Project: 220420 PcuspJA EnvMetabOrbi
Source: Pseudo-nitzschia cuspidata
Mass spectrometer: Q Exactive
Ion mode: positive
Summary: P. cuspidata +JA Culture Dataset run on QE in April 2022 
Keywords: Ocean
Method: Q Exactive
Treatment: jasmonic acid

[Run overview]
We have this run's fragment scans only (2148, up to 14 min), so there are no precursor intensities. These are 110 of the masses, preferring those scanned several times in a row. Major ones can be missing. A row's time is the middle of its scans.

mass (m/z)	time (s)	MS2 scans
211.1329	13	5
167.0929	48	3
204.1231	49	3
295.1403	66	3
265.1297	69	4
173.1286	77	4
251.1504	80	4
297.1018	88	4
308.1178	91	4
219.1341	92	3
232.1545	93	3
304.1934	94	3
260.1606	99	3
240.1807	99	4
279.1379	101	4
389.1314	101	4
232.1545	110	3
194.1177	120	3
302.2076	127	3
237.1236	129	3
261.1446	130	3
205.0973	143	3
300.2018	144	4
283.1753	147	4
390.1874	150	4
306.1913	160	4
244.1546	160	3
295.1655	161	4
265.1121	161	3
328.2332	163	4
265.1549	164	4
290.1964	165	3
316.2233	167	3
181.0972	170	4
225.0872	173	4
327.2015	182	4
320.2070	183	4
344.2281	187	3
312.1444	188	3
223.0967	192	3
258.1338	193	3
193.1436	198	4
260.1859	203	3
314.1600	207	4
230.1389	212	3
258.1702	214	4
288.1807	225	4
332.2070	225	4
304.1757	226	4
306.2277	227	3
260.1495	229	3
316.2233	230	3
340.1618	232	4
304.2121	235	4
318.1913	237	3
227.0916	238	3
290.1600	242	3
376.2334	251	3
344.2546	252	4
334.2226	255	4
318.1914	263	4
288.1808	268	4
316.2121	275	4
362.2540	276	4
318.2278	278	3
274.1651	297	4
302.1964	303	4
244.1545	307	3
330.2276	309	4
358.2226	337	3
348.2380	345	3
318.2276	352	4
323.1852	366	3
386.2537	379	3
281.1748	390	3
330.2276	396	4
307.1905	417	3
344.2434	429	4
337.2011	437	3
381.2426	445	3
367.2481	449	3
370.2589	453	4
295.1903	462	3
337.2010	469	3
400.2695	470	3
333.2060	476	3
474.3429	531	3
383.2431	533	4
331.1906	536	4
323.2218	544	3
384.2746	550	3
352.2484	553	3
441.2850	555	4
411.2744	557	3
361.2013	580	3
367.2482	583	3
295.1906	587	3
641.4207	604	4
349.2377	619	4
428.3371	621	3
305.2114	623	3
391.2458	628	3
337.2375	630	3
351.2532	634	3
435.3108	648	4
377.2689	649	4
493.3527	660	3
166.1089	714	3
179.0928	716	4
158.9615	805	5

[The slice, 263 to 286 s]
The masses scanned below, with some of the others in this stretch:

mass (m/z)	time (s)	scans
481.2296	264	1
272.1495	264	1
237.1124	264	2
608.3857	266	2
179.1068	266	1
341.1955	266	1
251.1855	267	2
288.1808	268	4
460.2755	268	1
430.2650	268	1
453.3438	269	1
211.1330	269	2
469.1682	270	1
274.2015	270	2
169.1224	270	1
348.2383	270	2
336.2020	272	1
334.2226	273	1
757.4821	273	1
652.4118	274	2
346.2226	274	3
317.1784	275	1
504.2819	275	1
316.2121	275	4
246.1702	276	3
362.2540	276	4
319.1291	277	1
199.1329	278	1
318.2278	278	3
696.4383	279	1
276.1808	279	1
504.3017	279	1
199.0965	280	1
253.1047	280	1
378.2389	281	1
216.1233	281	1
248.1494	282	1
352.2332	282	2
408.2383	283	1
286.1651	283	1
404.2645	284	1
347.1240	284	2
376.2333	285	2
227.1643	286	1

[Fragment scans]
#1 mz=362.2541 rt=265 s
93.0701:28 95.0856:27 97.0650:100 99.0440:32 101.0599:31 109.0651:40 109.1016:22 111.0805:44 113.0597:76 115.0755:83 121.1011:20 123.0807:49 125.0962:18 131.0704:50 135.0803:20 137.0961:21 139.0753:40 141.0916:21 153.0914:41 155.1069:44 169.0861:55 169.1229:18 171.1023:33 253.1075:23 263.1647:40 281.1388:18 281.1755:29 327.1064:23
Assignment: C18H36NO6+; most likely C18H32O6 as [M+NH4]+. No structure assigned. (p = 0.97).
Assigned peaks: 93.0701: C7H9+; 95.0856: C7H11+; 97.0650: C6H9O+; 99.0440: C5H7O2+; 101.0599: C5H9O2+; 109.0651: C7H9O+; 109.1016: C8H13+; 111.0805: C7H11O+; 113.0597: C6H9O2+; 115.0755: C6H11O2+; 125.0962: C8H13O+; 131.0704: C6H11O3+; 135.0803: C9H11O+; 139.0753: C8H11O2+; 141.0916: C8H13O2+; 153.0914: C9H13O2+; 155.1069: C9H15O2+; 169.0861: C9H13O3+; 169.1229: C10H17O2+; 171.1023: C9H15O3+; 263.1647: C16H23O3+; 281.1755: C16H25O4+

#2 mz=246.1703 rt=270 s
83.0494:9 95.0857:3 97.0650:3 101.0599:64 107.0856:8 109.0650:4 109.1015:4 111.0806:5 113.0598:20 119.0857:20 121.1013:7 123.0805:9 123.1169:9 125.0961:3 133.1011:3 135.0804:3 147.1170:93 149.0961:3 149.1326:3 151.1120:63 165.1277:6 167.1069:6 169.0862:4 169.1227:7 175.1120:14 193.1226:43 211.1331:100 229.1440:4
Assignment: Ion formula C12H24NO4+; adduct and structure open. (p = 1.00).
Assigned peaks: 83.0494: C5H7O+; 101.0599: C5H9O2+; 107.0856: C8H11+; 109.1015: C8H13+; 111.0806: C7H11O+; 113.0598: C6H9O2+; 119.0857: C9H11+; 123.1169: C9H15+; 147.1170: C11H15+; 151.1120: C10H15O+; 165.1277: C11H17O+; 167.1069: C10H15O2+; 169.0862: C9H13O3+; 169.1227: C10H17O2+ (loss of C2H7NO2); 175.1120: C12H15O+; 193.1226: C12H17O2+ (loss of 2 H2O + NH3); 211.1331: C12H19O3+ (loss of H2O + NH3); 229.1440: C12H21O4+ (loss of NH3)

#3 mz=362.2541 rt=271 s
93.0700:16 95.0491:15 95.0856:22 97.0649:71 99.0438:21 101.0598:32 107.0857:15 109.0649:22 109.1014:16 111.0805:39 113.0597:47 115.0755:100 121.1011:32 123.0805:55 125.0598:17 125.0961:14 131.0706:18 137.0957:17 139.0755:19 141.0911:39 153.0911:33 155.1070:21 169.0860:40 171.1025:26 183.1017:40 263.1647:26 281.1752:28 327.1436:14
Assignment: C18H36NO6+; most likely C18H32O6 as [M+NH4]+. No structure assigned. (p = 0.98).
Assigned peaks: 93.0700: C7H9+; 95.0491: C6H7O+; 95.0856: C7H11+; 97.0649: C6H9O+; 99.0438: C5H7O2+; 101.0598: C5H9O2+; 107.0857: C8H11+; 109.0649: C7H9O+; 109.1014: C8H13+; 111.0805: C7H11O+; 113.0597: C6H9O2+; 115.0755: C6H11O2+; 125.0598: C7H9O2+; 125.0961: C8H13O+; 131.0706: C6H11O3+; 139.0755: C8H11O2+; 141.0911: C8H13O2+; 153.0911: C9H13O2+; 155.1070: C9H15O2+; 169.0860: C9H13O3+; 171.1025: C9H15O3+; 183.1017: C10H15O3+; 263.1647: C16H23O3+; 281.1752: C16H25O4+

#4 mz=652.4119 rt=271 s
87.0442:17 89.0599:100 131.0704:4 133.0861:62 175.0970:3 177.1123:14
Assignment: Formula C28H58O15, ion [M+NH4]+. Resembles HO-PEG14-OH (O(CCOCCOCCOCCO)CCOCCOCCOCCOCCOCCOCCOCCOCCOCCO) but not peak for peak; possibly an isomer.
Assigned peaks: 87.0442: C4H7O2+; 89.0599: C4H9O2+; 131.0704: C6H11O3+; 175.0970: C8H15O4+; 177.1123: C8H17O4+

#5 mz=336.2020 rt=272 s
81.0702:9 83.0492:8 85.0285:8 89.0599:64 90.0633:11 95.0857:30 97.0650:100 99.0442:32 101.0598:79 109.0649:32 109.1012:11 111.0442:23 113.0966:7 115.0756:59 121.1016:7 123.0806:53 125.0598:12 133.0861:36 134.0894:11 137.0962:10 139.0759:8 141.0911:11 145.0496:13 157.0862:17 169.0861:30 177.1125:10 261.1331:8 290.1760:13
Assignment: C15H30NO7+; most likely C15H26O7 as [M+NH4]+. No structure assigned. (p = 0.86).
Assigned peaks: 81.0702: C6H9+; 83.0492: C5H7O+; 85.0285: C4H5O2+; 89.0599: C4H9O2+; 95.0857: C7H11+; 97.0650: C6H9O+; 99.0442: C5H7O2+; 101.0598: C5H9O2+; 109.0649: C7H9O+; 109.1012: C8H13+; 111.0442: C6H7O2+; 113.0966: C7H13O+; 115.0756: C6H11O2+; 125.0598: C7H9O2+; 139.0759: C8H11O2+; 141.0911: C8H13O2+; 145.0496: C6H9O4+; 157.0862: C8H13O3+; 169.0861: C9H13O3+; 177.1125: C8H17O4+; 261.1331: C12H21O6+ (loss of C3H9NO)

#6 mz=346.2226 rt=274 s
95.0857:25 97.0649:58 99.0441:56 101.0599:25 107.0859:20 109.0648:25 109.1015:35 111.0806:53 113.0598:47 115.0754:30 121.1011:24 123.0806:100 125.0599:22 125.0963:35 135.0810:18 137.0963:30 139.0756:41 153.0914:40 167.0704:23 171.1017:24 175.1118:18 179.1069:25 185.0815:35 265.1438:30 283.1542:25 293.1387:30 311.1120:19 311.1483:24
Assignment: C17H32NO6+; most likely C17H28O6 as [M+NH4]+. No structure assigned. (p = 0.81).
Assigned peaks: 95.0857: C7H11+; 97.0649: C6H9O+; 99.0441: C5H7O2+; 101.0599: C5H9O2+; 107.0859: C8H11+; 109.0648: C7H9O+; 109.1015: C8H13+; 111.0806: C7H11O+; 113.0598: C6H9O2+; 115.0754: C6H11O2+; 125.0599: C7H9O2+; 125.0963: C8H13O+; 135.0810: C9H11O+; 139.0756: C8H11O2+; 153.0914: C9H13O2+; 167.0704: C9H11O3+; 171.1017: C9H15O3+; 175.1118: C12H15O+; 179.1069: C11H15O2+; 185.0815: C9H13O4+; 265.1438: C15H21O4+; 283.1542: C15H23O5+

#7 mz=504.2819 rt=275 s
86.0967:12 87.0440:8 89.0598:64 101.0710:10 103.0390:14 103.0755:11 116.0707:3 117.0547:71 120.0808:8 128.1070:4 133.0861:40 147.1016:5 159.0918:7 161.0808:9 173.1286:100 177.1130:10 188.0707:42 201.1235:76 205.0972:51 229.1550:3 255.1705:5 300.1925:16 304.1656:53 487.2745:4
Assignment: Ion formula probably C25H38N5O6+. (p = 0.69).
Assigned peaks: 86.0967: C5H12N+; 87.0440: C4H7O2+; 101.0710: C4H9N2O+; 103.0390: C4H7O3+; 103.0755: C5H11O2+; 117.0547: C5H9O3+; 120.0808: C8H10N+; 147.1016: C7H15O3+; 159.0918: C10H11N2+; 161.0808: C7H13O4+; 173.1286: C8H17N2O2+; 188.0707: C11H10NO2+; 201.1235: C9H17N2O3+; 205.0972: C11H13N2O2+; 255.1705: C13H23N2O3+; 300.1925: C14H26N3O4+; 304.1656: C16H22N3O3+

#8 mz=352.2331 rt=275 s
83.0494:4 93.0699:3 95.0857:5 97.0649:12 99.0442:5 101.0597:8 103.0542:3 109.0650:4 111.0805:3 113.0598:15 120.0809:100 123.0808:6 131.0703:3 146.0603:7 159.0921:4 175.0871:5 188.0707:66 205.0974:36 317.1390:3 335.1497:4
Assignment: Ion formula probably C16H34NO7+. (p = 0.51).
Assigned peaks: 95.0857: C7H11+; 97.0649: C6H9O+; 99.0442: C5H7O2+; 101.0597: C5H9O2+; 109.0650: C7H9O+; 113.0598: C6H9O2+

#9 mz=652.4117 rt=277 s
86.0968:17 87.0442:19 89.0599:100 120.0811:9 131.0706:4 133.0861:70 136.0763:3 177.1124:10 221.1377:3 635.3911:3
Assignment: Ion formula probably C28H62NO15+. (p = 0.90).
Assigned peaks: 87.0442: C4H7O2+; 89.0599: C4H9O2+; 177.1124: C8H17O4+

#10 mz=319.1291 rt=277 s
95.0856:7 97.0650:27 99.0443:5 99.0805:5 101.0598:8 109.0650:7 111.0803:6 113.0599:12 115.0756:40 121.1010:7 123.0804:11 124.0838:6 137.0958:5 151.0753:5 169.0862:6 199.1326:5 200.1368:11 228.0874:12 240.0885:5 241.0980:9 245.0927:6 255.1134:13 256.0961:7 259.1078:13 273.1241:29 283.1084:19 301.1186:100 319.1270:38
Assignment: C16H19N2O5+; most likely C16H18N2O5 as [M+H]+. No structure assigned. (p = 0.84).
Assigned peaks: 95.0856: C7H11+; 97.0650: C6H9O+; 99.0443: C5H7O2+; 99.0805: C6H11O+; 101.0598: C5H9O2+; 109.0650: C7H9O+; 111.0803: C7H11O+; 113.0599: C6H9O2+; 115.0756: C6H11O2+; 151.0753: C9H11O2+; 169.0862: C9H13O3+; 228.0874: C10H14NO5+ (loss of C6H5N); 241.0980: C14H13N2O2+ (loss of C2H6O3); 245.0927: C13H13N2O3+ (loss of C3H6O2); 255.1134: C15H15N2O2+ (loss of CH2O2 + H2O); 259.1078: C14H15N2O3+ (loss of C2H4O2); 273.1241: C15H17N2O3+ (loss of CH2O2); 283.1084: C16H15N2O3+ (loss of 2 H2O); 301.1186: C16H17N2O4+ (loss of H2O); 319.1270: precursor

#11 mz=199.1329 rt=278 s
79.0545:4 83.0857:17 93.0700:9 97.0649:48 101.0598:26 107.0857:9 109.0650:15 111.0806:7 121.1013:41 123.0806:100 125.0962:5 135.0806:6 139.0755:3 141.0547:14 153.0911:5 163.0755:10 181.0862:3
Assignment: Ion formula C11H19O3+; adduct and structure open. (p = 1.00).
Assigned peaks: 79.0545: C6H7+; 83.0857: C6H11+; 93.0700: C7H9+; 97.0649: C6H9O+; 101.0598: C5H9O2+ (loss of C6H10O); 107.0857: C8H11+ (loss of C3H8O3); 109.0650: C7H9O+ (loss of C4H10O2); 111.0806: C7H11O+ (loss of C4H8O2); 125.0962: C8H13O+ (loss of C3H6O2); 135.0806: C9H11O+; 141.0547: C7H9O3+ (loss of C4H10); 153.0911: C9H13O2+ (loss of C2H6O)

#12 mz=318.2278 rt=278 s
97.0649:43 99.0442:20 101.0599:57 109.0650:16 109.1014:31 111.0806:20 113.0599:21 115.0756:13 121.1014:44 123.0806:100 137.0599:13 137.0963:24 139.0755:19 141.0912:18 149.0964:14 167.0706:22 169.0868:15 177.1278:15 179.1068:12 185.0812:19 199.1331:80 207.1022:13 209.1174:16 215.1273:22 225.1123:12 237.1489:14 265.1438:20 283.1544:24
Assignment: Ion formula probably C16H32NO5+. (p = 0.61).
Assigned peaks: 97.0649: C6H9O+; 99.0442: C5H7O2+; 101.0599: C5H9O2+; 109.0650: C7H9O+; 109.1014: C8H13+; 111.0806: C7H11O+; 113.0599: C6H9O2+; 115.0756: C6H11O2+; 137.0599: C8H9O2+; 139.0755: C8H11O2+; 141.0912: C8H13O2+; 149.0964: C10H13O+; 167.0706: C9H11O3+; 169.0868: C9H13O3+; 199.1331: C11H19O3+; 215.1273: C11H19O4+; 237.1489: C14H21O3+

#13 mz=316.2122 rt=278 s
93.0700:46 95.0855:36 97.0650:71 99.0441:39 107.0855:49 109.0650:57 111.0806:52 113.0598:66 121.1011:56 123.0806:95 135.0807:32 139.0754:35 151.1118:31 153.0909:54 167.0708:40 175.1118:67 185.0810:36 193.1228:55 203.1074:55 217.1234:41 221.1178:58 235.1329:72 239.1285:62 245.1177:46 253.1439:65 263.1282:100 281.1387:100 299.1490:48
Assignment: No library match. No confident formula. Small ions: 151.1118 C10H15O+, 139.0754 C8H11O2+, 113.0598 C6H9O2+, 111.0806 C7H11O+, 109.0650 C7H9O+, 107.0855 C8H11+, 99.0441 C5H7O2+, 97.0650 C6H9O+, 95.0855 C7H11+, 93.0700 C7H9+.

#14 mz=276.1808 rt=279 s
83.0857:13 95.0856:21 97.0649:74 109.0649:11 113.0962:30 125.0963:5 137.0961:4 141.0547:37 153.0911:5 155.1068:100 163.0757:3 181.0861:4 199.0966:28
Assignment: C13H26NO5+; most likely C13H22O5 as [M+NH4]+. No structure assigned. (p = 0.94).
Assigned peaks: 83.0857: C6H11+; 95.0856: C7H11+; 97.0649: C6H9O+; 109.0649: C7H9O+; 113.0962: C7H13O+; 125.0963: C8H13O+; 141.0547: C7H9O3+; 155.1068: C9H15O2+; 199.0966: C10H15O4+

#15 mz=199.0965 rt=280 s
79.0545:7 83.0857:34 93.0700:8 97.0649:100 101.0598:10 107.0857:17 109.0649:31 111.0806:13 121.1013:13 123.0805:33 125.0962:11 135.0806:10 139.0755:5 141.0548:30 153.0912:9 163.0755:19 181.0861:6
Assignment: Ion formula C10H15O4+; adduct and structure open. (p = 1.00).
Assigned peaks: 79.0545: C6H7+; 83.0857: C6H11+; 93.0700: C7H9+; 97.0649: C6H9O+; 101.0598: C5H9O2+ (loss of C5H6O2); 107.0857: C8H11+ (loss of C2H4O4); 109.0649: C7H9O+ (loss of C3H6O3); 111.0806: C7H11O+ (loss of C3H4O3); 125.0962: C8H13O+ (loss of C2H2O3); 135.0806: C9H11O+ (loss of CH2O2 + H2O); 139.0755: C8H11O2+ (loss of C2H4O2); 141.0548: C7H9O3+ (loss of C3H6O); 153.0912: C9H13O2+ (loss of CH2O2); 163.0755: C10H11O2+ (loss of 2 H2O); 181.0861: C10H13O3+ (loss of H2O)

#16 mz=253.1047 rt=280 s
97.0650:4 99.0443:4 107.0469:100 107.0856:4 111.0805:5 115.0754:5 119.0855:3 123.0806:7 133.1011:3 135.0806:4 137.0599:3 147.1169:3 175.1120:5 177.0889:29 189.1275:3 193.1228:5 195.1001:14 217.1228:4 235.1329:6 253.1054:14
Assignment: C11H18NaO5+; most likely C11H18O5 as [M+Na]+. No structure assigned. This ion alone may not settle the call. (p = 0.90).
Assigned peaks: 97.0650: C6H9O+; 107.0469: C5H8NaO+; 107.0856: C8H11+; 111.0805: C7H11O+; 115.0754: C6H11O2+; 177.0889: C9H14NaO2+ (loss of C2H4O3); 195.1001: C9H16NaO3+ (loss of C2H2O2); 253.1054: precursor

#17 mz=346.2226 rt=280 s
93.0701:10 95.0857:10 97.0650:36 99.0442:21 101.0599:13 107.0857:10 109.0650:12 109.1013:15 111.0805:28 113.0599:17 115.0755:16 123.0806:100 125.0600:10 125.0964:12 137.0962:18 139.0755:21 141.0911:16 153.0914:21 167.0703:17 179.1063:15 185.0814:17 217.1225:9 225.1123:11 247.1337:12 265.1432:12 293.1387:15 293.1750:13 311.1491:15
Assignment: C17H32NO6+; most likely C17H28O6 as [M+NH4]+. No structure assigned. (p = 0.86).
Assigned peaks: 93.0701: C7H9+; 95.0857: C7H11+; 97.0650: C6H9O+; 99.0442: C5H7O2+; 101.0599: C5H9O2+; 107.0857: C8H11+; 109.0650: C7H9O+; 109.1013: C8H13+; 111.0805: C7H11O+; 113.0599: C6H9O2+; 115.0755: C6H11O2+; 125.0600: C7H9O2+; 125.0964: C8H13O+; 139.0755: C8H11O2+; 141.0911: C8H13O2+; 153.0914: C9H13O2+; 167.0703: C9H11O3+; 179.1063: C11H15O2+; 185.0814: C9H13O4+; 217.1225: C14H17O2+; 247.1337: C15H19O3+; 265.1432: C15H21O4+; 293.1750: C17H25O4+ (loss of 2 H2O + NH3)

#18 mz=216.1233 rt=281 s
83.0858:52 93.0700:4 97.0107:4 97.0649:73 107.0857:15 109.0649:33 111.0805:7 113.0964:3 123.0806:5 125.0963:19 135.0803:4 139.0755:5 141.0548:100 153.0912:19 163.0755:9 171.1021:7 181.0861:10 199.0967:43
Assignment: C10H18NO4+; most likely C10H14O4 as [M+NH4]+. No structure assigned. (p = 0.98).
Assigned peaks: 83.0858: C6H11+; 97.0649: C6H9O+; 107.0857: C8H11+; 109.0649: C7H9O+; 111.0805: C7H11O+; 125.0963: C8H13O+ (loss of C2H5NO3); 135.0803: C9H11O+; 139.0755: C8H11O2+ (loss of C2H7NO2); 141.0548: C7H9O3+ (loss of C3H9NO); 153.0912: C9H13O2+ (loss of CH5NO2); 163.0755: C10H11O2+ (loss of 2 H2O + NH3); 171.1021: C9H15O3+ (loss of CH3NO); 181.0861: C10H13O3+ (loss of H2O + NH3); 199.0967: C10H15O4+ (loss of NH3)

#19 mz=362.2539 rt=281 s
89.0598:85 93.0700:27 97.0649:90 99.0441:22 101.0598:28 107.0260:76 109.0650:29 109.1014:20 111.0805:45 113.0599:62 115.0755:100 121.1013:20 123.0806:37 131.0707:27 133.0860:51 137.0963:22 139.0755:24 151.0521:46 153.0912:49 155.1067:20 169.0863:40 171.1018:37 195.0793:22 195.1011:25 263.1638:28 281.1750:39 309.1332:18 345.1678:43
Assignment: C18H36NO6+; most likely C18H32O6 as [M+NH4]+. No structure assigned. (p = 0.95).
Assigned peaks: 89.0598: C4H9O2+; 93.0700: C7H9+; 97.0649: C6H9O+; 99.0441: C5H7O2+; 101.0598: C5H9O2+; 109.0650: C7H9O+; 109.1014: C8H13+; 111.0805: C7H11O+; 113.0599: C6H9O2+; 115.0755: C6H11O2+; 131.0707: C6H11O3+; 139.0755: C8H11O2+; 153.0912: C9H13O2+; 155.1067: C9H15O2+; 169.0863: C9H13O3+; 171.1018: C9H15O3+; 195.1011: C11H15O3+; 263.1638: C16H23O3+; 281.1750: C16H25O4+

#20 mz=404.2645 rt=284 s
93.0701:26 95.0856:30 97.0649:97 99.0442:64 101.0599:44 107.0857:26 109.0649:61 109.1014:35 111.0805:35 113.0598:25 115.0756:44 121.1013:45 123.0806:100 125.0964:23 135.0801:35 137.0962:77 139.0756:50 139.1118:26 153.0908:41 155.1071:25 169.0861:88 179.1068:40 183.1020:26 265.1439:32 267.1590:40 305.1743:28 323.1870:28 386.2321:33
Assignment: C20H38NO7+; most likely C20H34O7 as [M+NH4]+. No structure assigned. (p = 0.77).
Assigned peaks: 93.0701: C7H9+; 95.0856: C7H11+; 97.0649: C6H9O+; 99.0442: C5H7O2+; 101.0599: C5H9O2+; 107.0857: C8H11+; 109.0649: C7H9O+; 109.1014: C8H13+; 111.0805: C7H11O+; 113.0598: C6H9O2+; 115.0756: C6H11O2+; 125.0964: C8H13O+; 135.0801: C9H11O+; 139.0756: C8H11O2+; 139.1118: C9H15O+; 153.0908: C9H13O2+; 155.1071: C9H15O2+; 169.0861: C9H13O3+; 179.1068: C11H15O2+; 183.1020: C10H15O3+; 305.1743: C18H25O4+

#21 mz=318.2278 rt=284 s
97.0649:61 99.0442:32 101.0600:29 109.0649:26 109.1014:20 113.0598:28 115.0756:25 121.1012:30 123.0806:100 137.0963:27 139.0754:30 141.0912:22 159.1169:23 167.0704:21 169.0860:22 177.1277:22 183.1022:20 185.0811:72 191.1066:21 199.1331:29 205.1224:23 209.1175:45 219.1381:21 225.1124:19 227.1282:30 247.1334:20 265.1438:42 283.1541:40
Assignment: Ion formula probably C16H32NO5+. This spectrum alone may not be enough to confirm it. (p = 0.76).
Assigned peaks: 97.0649: C6H9O+; 99.0442: C5H7O2+; 101.0600: C5H9O2+; 109.0649: C7H9O+; 109.1014: C8H13+; 113.0598: C6H9O2+; 115.0756: C6H11O2+; 139.0754: C8H11O2+; 141.0912: C8H13O2+; 159.1169: C12H15+; 167.0704: C9H11O3+; 169.0860: C9H13O3+; 199.1331: C11H19O3+; 205.1224: C13H17O2+; 219.1381: C14H19O2+

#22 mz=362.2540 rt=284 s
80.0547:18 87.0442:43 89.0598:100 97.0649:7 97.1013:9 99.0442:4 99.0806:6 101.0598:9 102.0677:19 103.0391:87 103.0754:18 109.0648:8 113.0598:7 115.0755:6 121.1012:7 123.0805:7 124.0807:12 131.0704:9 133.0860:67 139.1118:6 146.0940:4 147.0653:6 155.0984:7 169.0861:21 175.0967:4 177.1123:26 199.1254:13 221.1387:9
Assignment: Ion formula probably C18H36NO6+. (p = 0.87).
Assigned peaks: 87.0442: C4H7O2+; 89.0598: C4H9O2+; 97.0649: C6H9O+; 97.1013: C7H13+; 99.0806: C6H11O+; 101.0598: C5H9O2+; 103.0391: C4H7O3+; 103.0754: C5H11O2+; 109.0648: C7H9O+; 113.0598: C6H9O2+; 115.0755: C6H11O2+; 131.0704: C6H11O3+; 139.1118: C9H15O+; 147.0653: C6H11O4+; 169.0861: C9H13O3+; 177.1123: C8H17O4+; 221.1387: C10H21O5+

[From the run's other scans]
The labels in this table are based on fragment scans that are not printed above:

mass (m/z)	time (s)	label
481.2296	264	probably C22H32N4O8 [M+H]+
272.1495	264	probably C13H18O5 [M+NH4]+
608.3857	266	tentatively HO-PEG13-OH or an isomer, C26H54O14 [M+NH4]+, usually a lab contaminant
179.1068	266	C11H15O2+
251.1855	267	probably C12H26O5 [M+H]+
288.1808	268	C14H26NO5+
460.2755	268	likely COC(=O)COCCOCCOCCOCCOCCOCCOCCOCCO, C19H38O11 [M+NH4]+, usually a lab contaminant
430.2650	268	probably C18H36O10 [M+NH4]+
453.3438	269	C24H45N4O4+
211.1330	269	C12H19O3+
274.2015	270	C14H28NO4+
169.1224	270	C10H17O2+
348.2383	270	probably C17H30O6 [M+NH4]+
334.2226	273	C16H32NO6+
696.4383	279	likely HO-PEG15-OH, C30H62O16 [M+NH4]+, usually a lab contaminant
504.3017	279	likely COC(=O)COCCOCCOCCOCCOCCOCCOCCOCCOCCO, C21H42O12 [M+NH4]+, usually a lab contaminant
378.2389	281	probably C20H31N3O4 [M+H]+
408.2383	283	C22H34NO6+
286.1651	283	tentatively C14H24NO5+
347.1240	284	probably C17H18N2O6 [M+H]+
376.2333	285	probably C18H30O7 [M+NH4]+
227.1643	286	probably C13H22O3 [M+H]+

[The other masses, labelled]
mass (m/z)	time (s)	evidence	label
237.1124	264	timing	probably [M+H-H2O]+ of the molecule that gives 272.1495 (C13H18O5)
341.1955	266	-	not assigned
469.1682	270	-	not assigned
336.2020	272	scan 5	probably C15H26O7 [M+NH4]+
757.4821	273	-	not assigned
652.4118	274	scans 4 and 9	tentatively HO-PEG14-OH or an isomer, C28H58O15 [M+NH4]+, usually a lab contaminant
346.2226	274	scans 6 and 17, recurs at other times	probably C17H28O6 [M+NH4]+ (perhaps background, or a peak's tail)
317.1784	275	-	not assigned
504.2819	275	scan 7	tentatively C25H38N5O6+
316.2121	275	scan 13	not assigned
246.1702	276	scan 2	C12H24NO4+
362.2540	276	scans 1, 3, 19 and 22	probably C18H32O6 [M+NH4]+
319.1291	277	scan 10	probably C16H18N2O5 [M+H]+
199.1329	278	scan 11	C11H19O3+
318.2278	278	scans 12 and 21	tentatively C16H32NO5+
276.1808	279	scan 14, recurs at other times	probably C13H22O5 [M+NH4]+ (perhaps background, or a peak's tail)
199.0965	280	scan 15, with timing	probably [M+H]+ of the molecule that gives 216.1233 (C10H14O4)
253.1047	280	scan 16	probably C11H18O5 [M+Na]+
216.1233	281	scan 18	probably C10H14O4 [M+NH4]+
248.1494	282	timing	probably [M+NH4]+ of the molecule that gives 253.1047 (C11H18O5)
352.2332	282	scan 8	tentatively C16H34NO7+
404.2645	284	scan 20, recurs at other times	probably C20H34O7 [M+NH4]+ (perhaps background, or a peak's tail)

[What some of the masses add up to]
- At 264 s, 2 masses probably come from one molecule, C13H18O5: 272.1495 [M+NH4]+ and 237.1124 [M+H-H2O]+.
- At 280 s, 2 masses probably come from one molecule, C11H18O5: 253.1047 [M+Na]+ and 248.1494 [M+NH4]+.
- At 281 s, 2 masses probably come from one molecule, C10H14O4: 216.1233 [M+NH4]+ and 199.0965 [M+H]+.